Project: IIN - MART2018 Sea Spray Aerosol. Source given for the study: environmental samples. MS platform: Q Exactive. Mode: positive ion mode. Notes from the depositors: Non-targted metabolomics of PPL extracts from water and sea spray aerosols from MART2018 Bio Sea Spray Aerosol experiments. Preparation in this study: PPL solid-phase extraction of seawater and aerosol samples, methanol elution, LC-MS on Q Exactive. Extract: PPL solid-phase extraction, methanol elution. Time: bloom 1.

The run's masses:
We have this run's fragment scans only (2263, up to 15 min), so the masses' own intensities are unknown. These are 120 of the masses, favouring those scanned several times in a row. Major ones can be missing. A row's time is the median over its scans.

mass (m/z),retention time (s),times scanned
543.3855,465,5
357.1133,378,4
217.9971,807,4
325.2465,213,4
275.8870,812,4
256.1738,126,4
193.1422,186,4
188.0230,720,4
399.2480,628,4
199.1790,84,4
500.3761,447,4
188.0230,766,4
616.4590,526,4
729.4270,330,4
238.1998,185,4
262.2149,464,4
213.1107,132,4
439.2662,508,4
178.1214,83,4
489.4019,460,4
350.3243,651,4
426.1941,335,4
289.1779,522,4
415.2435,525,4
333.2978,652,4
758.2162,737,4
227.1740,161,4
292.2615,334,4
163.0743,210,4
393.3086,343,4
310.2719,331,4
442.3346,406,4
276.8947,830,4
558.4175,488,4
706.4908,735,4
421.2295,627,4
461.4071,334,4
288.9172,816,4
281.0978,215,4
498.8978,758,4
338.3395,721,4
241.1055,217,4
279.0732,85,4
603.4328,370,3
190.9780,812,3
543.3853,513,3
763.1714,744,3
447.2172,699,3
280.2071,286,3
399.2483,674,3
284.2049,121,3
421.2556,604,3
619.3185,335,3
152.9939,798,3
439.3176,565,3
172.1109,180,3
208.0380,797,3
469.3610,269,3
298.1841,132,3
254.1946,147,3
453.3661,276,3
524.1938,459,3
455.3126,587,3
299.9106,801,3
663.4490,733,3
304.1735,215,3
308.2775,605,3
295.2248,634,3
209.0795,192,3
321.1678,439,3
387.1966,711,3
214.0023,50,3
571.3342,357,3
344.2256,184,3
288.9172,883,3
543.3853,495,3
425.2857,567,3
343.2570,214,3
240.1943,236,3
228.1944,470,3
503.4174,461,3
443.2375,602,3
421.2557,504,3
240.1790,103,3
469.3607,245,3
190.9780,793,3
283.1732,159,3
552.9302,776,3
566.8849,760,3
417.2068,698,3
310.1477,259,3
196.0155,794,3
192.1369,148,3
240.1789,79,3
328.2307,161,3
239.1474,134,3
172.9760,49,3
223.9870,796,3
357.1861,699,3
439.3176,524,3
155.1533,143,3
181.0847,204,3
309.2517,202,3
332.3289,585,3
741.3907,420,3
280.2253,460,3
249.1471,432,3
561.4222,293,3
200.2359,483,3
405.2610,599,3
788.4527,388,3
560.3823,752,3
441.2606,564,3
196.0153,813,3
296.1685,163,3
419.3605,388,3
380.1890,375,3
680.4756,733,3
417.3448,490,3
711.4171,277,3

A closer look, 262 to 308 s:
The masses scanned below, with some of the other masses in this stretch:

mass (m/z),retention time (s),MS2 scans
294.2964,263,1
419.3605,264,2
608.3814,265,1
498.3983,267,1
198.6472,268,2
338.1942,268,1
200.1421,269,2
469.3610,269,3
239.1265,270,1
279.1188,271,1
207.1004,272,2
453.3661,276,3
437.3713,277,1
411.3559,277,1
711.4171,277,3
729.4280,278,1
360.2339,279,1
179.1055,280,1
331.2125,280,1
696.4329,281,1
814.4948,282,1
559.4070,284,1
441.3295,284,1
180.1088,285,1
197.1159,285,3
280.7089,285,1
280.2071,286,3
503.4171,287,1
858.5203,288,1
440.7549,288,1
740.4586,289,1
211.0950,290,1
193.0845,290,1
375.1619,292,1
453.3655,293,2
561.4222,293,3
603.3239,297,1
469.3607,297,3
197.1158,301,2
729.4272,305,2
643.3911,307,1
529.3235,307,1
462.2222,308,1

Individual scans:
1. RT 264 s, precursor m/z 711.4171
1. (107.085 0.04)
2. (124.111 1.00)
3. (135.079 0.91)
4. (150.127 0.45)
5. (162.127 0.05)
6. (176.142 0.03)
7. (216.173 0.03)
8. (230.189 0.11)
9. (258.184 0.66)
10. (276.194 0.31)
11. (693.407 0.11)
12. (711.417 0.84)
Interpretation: Losses from the precursor: H2O to 693.407. Candidate ion formulas, none certain: C40H59N2O9+, score 0.56. The first would be C40H58N2O9 as [M+H]+. If C40H59N2O9+: peaks explained: 693.407 C40H57N2O8+, 276.194 C17H26NO2+, 258.184 C17H24NO+, 230.189 C16H24N+, 162.127 C11H16N+, 150.127 C10H16N+, 135.079 C9H11O+, 124.111 C8H14N+, 107.085 C8H11+.

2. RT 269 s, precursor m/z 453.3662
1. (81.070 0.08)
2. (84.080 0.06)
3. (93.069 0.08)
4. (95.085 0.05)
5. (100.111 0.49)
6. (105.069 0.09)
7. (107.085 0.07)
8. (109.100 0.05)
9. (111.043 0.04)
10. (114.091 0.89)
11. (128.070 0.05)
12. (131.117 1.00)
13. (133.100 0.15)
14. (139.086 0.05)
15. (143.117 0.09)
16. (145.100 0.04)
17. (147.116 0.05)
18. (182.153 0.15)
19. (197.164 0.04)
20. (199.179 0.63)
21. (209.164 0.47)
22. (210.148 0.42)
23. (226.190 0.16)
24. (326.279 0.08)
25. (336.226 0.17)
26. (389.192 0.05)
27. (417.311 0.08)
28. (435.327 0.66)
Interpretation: The ion is C26H49N2O4+. This scan alone may not settle the call.
Assigned peaks:
81.070 C6H9+
84.080 C5H10N+
93.069 C7H9+
95.085 C7H11+
100.111 C6H14N+
105.069 C8H9+
107.085 C8H11+
109.100 C8H13+
111.043 C6H7O2+
114.091 C6H12NO+
128.070 C6H10NO2+
131.117 C6H15N2O+
133.100 C10H13+
139.086 C7H11N2O+
143.117 C7H15N2O+
145.100 C11H13+
147.116 C11H15+
182.153 C11H20NO+
197.164 C11H21N2O+
199.179 C11H23N2O+
209.164 C12H21N2O+
210.148 C12H20NO2+

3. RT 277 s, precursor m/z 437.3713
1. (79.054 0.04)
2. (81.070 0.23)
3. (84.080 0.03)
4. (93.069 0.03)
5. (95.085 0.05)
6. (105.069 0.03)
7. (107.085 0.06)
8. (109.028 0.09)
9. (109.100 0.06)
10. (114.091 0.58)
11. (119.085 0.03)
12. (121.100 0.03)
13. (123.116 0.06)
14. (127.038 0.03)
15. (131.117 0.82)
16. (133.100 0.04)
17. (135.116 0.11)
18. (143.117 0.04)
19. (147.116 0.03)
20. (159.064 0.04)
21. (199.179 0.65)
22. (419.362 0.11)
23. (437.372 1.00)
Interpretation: Ion formula probably C26H49N2O3+.
Assigned peaks:
79.054 C6H7+
81.070 C6H9+
95.085 C7H11+
107.085 C8H11+
109.028 C6H5O2+
109.100 C8H13+
114.091 C6H12NO+
119.085 C9H11+
123.116 C9H15+
127.038 C6H7O3+
131.117 C6H15N2O+
133.100 C10H13+
135.116 C10H15+
143.117 C7H15N2O+
147.116 C11H15+
199.179 C11H23N2O+
437.372 precursor

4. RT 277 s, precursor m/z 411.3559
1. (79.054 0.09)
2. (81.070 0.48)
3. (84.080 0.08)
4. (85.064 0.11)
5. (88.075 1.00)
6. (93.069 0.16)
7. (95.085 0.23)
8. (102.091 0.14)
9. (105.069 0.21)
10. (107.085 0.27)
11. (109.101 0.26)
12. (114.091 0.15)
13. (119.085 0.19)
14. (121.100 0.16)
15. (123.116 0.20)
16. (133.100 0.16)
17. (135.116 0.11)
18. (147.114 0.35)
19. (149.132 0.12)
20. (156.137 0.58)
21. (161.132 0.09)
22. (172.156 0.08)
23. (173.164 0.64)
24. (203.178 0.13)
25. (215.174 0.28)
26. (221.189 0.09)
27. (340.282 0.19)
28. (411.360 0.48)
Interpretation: Candidate ion formulas, none certain: C24H47N2O3+, score 0.62. The first would be C24H46N2O3 as [M+H]+. If C24H47N2O3+: assigned ions: 340.282 C20H38NO3+, 221.189 C15H25O+, 215.174 C11H23N2O2+, 203.178 C15H23+, 173.164 C9H21N2O+, 161.132 C12H17+, 156.137 C9H18NO+, 149.132 C11H17+, 135.116 C10H15+, 133.100 C10H13+, 123.116 C9H15+, 121.100 C9H13+, 119.085 C9H11+, 114.091 C6H12NO+, 109.101 C8H13+, 107.085 C8H11+, 105.069 C8H9+, 102.091 C5H12NO+, 95.085 C7H11+, 93.069 C7H9+, 88.075 C4H10NO+, 85.064 C5H9O+, 84.080 C5H10N+, 81.070 C6H9+, 79.054 C6H7+.

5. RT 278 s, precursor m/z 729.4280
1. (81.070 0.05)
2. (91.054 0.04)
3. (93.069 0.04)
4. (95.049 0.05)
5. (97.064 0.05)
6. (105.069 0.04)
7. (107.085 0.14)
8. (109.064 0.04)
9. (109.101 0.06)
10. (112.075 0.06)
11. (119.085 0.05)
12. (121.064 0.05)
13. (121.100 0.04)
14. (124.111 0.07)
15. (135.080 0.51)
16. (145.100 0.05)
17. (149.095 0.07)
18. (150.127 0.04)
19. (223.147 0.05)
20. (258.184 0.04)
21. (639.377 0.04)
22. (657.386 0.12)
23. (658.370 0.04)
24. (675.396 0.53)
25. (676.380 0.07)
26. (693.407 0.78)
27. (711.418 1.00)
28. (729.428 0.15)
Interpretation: Likely formula C40H60N2O10 ([M+H]+, ion C40H61N2O10+).
Assigned peaks:
81.070 C6H9+
91.054 C7H7+
93.069 C7H9+
95.049 C6H7O+
97.064 C6H9O+
105.069 C8H9+
107.085 C8H11+
109.101 C8H13+
112.075 C6H10NO+
119.085 C9H11+
121.064 C8H9O+
124.111 C8H14N+
135.080 C9H11O+
145.100 C11H13+
149.095 C10H13O+
150.127 C10H16N+
223.147 C17H19+
639.377 C40H51N2O5+
657.386 C40H53N2O6+
658.370 C40H52NO7+
675.396 C40H55N2O7+ (loss of 3 H2O)
676.380 C40H54NO8+ (loss of 2 H2O + NH3)
693.407 C40H57N2O8+ (loss of 2 H2O)
711.418 C40H59N2O9+ (loss of H2O)
729.428 precursor

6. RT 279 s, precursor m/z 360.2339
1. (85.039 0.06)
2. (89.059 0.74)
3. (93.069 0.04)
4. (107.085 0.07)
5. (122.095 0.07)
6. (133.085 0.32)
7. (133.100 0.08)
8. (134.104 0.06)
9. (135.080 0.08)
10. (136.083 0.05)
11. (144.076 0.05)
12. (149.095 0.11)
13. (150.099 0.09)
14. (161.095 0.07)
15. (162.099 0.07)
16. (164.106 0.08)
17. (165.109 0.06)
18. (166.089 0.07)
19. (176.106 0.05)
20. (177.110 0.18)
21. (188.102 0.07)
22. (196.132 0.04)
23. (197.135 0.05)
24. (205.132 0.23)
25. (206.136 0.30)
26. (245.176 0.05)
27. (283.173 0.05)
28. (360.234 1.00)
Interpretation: The ion is C21H31N2O3+. The selected precursor is its M+1 isotope peak.

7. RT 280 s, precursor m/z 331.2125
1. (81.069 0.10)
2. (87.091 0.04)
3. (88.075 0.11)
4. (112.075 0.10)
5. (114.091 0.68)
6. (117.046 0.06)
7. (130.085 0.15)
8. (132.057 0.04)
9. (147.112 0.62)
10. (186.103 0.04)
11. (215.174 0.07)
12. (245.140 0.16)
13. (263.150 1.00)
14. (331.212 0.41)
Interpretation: Losses from the precursor: C5H8 to 263.150. By mass alone: 147.112 C6H15N2O2+, 130.085 C6H12NO2+, 114.091 C6H12NO+, 112.075 C6H10NO+, 88.075 C4H10NO+, 81.069 C6H9+.

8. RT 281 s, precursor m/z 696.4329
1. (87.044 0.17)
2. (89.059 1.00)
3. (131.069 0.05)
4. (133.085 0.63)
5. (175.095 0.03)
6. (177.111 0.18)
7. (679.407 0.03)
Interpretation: Likely HO-PEG15-OH, OCCOCCOCCOCCOCCOCCOCCOCCOCCOCCOCCOCCOCCOCCOCCO (C30H62O16, [M+NH4]+).
Ranked candidates for C30H62O16 [M+NH4]+:
HO-PEG15-OH, OCCOCCOCCOCCOCCOCCOCCOCCOCCOCCOCCOCCOCCOCCOCCO (0.89)
not listed (0.11)
Assigned peaks:
87.044 C4H7O2+
89.059 C4H9O2+
131.069 C6H11O3+
133.085 C6H13O3+
177.111 C8H17O4+

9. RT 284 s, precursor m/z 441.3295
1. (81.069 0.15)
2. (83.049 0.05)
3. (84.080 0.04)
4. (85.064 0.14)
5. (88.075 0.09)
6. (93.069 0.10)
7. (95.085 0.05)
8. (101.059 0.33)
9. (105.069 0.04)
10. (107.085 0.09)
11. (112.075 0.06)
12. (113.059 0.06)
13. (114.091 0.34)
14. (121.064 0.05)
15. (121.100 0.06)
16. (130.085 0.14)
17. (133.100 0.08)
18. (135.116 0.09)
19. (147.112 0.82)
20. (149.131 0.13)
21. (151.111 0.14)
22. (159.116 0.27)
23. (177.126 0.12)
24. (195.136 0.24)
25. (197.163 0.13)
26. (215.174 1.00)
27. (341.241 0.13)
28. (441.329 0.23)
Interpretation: Candidate ion formulas, none certain: C24H45N2O5+, score 0.86. If C24H45N2O5+: assigned product ions: 341.241 C18H33N2O4+, 215.174 C11H23N2O2+, 197.163 C11H21N2O+, 195.136 C12H19O2+, 177.126 C12H17O+, 159.116 C12H15+, 151.111 C10H15O+, 149.131 C11H17+, 147.112 C6H15N2O2+, 135.116 C10H15+, 133.100 C10H13+, 130.085 C6H12NO2+, 121.100 C9H13+, 121.064 C8H9O+, 114.091 C6H12NO+, 113.059 C6H9O2+, 112.075 C6H10NO+, 107.085 C8H11+, 101.059 C5H9O2+, 95.085 C7H11+, 93.069 C7H9+, 88.075 C4H10NO+, 85.064 C5H9O+, 83.049 C5H7O+, 81.069 C6H9+.

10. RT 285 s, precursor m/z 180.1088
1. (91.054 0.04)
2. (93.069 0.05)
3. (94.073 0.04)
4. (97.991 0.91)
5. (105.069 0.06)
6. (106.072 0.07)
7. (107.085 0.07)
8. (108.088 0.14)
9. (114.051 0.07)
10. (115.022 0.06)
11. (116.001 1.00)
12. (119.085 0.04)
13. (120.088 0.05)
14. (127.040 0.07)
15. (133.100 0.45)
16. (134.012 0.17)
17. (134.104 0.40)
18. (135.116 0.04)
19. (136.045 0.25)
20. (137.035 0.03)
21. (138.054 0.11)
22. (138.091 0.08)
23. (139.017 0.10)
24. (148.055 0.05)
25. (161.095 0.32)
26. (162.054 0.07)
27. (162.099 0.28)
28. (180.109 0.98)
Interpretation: The ion is C11H15O2+. The selected precursor is its M+1 isotope peak.

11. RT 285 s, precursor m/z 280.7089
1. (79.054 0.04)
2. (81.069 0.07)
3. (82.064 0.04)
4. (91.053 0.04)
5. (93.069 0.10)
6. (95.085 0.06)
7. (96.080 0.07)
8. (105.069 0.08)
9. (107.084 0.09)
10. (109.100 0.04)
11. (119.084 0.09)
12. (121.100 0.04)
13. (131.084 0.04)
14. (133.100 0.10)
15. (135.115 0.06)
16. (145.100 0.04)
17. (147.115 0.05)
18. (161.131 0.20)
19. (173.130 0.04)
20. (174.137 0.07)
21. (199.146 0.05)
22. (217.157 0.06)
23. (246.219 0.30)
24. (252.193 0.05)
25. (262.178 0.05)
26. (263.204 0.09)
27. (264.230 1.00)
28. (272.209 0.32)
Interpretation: No annotation.

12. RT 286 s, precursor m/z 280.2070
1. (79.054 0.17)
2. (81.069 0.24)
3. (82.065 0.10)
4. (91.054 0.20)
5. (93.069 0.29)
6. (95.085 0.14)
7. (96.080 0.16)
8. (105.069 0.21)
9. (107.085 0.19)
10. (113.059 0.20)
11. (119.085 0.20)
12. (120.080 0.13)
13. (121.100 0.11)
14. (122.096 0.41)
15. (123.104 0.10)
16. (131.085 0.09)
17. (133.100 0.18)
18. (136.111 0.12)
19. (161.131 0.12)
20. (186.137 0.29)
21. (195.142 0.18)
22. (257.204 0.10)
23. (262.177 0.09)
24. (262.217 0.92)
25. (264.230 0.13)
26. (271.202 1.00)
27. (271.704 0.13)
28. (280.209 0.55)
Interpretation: By mass alone: 161.131 C12H17+, 136.111 C9H14N+, 133.100 C10H13+, 131.085 C10H11+, 122.096 C8H12N+, 121.100 C9H13+, 120.080 C8H10N+, 119.085 C9H11+, 107.085 C8H11+, 105.069 C8H9+, 96.080 C6H10N+, 95.085 C7H11+, 93.069 C7H9+, 91.054 C7H7+, 82.065 C5H8N+, 81.069 C6H9+, 79.054 C6H7+.

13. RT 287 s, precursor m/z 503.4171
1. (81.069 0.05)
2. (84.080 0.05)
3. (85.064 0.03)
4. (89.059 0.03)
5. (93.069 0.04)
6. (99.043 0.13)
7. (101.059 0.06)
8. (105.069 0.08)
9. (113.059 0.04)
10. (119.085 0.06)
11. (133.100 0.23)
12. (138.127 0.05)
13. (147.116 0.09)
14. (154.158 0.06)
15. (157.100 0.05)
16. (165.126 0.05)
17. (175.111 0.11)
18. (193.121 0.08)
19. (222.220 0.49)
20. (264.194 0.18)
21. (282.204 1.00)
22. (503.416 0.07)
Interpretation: Candidate ion formulas, none certain: C31H55N2O3+, score 0.81. The first would be C31H54N2O3 as [M+H]+. If C31H55N2O3+: peaks explained: 282.204 C16H28NO3+, 264.194 C16H26NO2+, 222.220 C15H28N+, 193.121 C12H17O2+, 175.111 C12H15O+, 165.126 C11H17O+, 157.100 C12H13+, 154.158 C10H20N+, 147.116 C11H15+, 138.127 C9H16N+, 133.100 C10H13+, 119.085 C9H11+, 113.059 C6H9O2+, 105.069 C8H9+, 101.059 C5H9O2+, 99.043 C5H7O2+, 84.080 C5H10N+, 81.069 C6H9+.

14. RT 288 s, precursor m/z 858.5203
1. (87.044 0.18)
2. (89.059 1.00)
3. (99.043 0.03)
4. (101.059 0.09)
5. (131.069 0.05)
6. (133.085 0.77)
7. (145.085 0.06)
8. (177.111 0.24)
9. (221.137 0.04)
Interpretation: Ion formula probably C37H80NO20+.
Assigned peaks:
87.044 C4H7O2+
89.059 C4H9O2+
101.059 C5H9O2+
131.069 C6H11O3+
133.085 C6H13O3+
145.085 C7H13O3+
177.111 C8H17O4+

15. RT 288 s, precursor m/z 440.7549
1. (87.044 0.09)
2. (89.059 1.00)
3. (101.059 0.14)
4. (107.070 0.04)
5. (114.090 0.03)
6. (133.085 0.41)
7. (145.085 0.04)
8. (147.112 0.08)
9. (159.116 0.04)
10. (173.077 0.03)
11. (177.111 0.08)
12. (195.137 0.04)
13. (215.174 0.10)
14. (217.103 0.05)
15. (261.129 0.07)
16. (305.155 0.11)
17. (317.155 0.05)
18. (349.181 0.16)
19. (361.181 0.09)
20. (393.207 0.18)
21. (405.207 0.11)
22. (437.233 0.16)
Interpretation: By mass alone: 147.112 C6H15N2O2+, 133.085 C6H13O3+, 101.059 C5H9O2+, 89.059 C4H9O2+, 87.044 C4H7O2+.

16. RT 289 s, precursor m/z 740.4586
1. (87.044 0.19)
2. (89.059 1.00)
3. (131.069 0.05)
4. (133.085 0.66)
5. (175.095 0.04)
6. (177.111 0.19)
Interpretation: Likely HO-PEG16-OH, OCCOCCOCCOCCOCCOCCOCCOCCOCCOCCOCCOCCOCCOCCOCCOCCO (C32H66O17, [M+NH4]+).
Ranked candidates for C32H66O17 [M+NH4]+:
HO-PEG16-OH, OCCOCCOCCOCCOCCOCCOCCOCCOCCOCCOCCOCCOCCOCCOCCOCCO (0.84)
not listed (0.16)
Assigned peaks:
87.044 C4H7O2+
89.059 C4H9O2+
131.069 C6H11O3+
133.085 C6H13O3+
177.111 C8H17O4+

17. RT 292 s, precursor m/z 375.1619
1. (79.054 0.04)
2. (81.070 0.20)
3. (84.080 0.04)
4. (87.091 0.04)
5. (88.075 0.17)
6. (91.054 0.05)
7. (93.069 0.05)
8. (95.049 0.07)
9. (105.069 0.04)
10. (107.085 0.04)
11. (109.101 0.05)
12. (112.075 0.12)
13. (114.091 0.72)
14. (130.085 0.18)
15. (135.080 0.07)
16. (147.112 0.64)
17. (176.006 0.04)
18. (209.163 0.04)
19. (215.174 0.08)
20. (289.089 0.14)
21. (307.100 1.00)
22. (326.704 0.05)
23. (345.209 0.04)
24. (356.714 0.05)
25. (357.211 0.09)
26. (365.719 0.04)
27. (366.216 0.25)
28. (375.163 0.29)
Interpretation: Losses from the precursor: C5H8 to 307.100. By mass alone: 147.112 C6H15N2O2+, 135.080 C9H11O+, 130.085 C6H12NO2+, 114.091 C6H12NO+, 112.075 C6H10NO+, 95.049 C6H7O+, 93.069 C7H9+, 88.075 C4H10NO+, 81.070 C6H9+.

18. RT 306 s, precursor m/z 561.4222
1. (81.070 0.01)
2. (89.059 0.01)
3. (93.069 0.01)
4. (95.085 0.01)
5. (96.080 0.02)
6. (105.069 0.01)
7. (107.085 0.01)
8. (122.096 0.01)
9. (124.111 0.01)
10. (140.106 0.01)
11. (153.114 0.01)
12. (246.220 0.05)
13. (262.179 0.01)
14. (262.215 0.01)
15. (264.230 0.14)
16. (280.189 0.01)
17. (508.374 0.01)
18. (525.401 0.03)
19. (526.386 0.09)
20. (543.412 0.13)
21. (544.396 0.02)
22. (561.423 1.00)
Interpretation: The ion is C33H57N2O5+.
Assigned peaks:
81.070 C6H9+
93.069 C7H9+
95.085 C7H11+
96.080 C6H10N+
107.085 C8H11+
122.096 C8H12N+
124.111 C8H14N+
140.106 C8H14NO+
246.220 C17H28N+
262.215 C17H28NO+
264.230 C17H30NO+
280.189 C16H26NO3+
508.374 C33H50NO3+ (loss of 2 H2O + NH3)
525.401 C33H53N2O3+ (loss of 2 H2O)
526.386 C33H52NO4+ (loss of H2O + NH3)
543.412 C33H55N2O4+ (loss of H2O)
544.396 C33H54NO5+ (loss of NH3)
561.423 precursor

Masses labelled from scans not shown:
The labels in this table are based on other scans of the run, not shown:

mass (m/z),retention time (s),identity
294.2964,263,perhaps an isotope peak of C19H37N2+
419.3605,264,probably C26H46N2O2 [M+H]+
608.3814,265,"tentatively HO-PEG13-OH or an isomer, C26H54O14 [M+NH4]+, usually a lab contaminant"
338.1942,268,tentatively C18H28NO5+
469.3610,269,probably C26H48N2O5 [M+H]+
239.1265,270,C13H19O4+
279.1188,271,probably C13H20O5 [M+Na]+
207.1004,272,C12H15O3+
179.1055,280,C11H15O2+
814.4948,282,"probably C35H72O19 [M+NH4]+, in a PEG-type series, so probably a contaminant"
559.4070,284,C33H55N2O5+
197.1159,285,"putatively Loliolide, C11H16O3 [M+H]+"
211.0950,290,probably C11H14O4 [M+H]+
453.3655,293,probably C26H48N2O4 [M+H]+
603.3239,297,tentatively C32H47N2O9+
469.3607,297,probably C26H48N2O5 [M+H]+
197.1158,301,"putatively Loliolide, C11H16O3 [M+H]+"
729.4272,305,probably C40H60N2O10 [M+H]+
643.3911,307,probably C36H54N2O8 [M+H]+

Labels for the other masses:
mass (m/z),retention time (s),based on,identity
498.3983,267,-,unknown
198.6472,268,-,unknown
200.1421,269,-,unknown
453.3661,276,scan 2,probably C26H49N2O4+
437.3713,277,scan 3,tentatively C26H49N2O3+
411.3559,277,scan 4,unknown
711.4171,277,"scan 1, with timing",probably [M+H-H2O]+ of the molecule that gives 729.4280 (C40H60N2O10)
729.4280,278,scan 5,probably C40H60N2O10 [M+H]+
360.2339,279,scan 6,perhaps an isotope peak of C21H31N2O3+
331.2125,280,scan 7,unknown
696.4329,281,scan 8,"likely HO-PEG15-OH, C30H62O16 [M+NH4]+, usually a lab contaminant"
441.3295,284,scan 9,unknown
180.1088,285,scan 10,perhaps an isotope peak of C11H15O2+
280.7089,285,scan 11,unknown
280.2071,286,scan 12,unknown
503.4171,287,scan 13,unknown
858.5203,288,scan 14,"tentatively C37H80NO20+, in a PEG-type series, so probably a contaminant"
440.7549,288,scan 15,unknown
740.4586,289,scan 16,"likely HO-PEG16-OH, C32H66O17 [M+NH4]+, usually a lab contaminant"
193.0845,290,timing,probably [M+H-H2O]+ of the molecule that gives 211.0950 (C11H14O4)
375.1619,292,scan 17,unknown
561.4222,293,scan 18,C33H57N2O5+
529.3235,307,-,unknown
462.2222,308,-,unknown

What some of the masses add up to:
- At 278 s, 2 masses probably come from one molecule, C40H60N2O10: 729.4280 [M+H]+ and 711.4171 [M+H-H2O]+.
- At 290 s, 2 masses probably come from one molecule, C11H14O4: 211.0950 [M+H]+ and 193.0845 [M+H-H2O]+.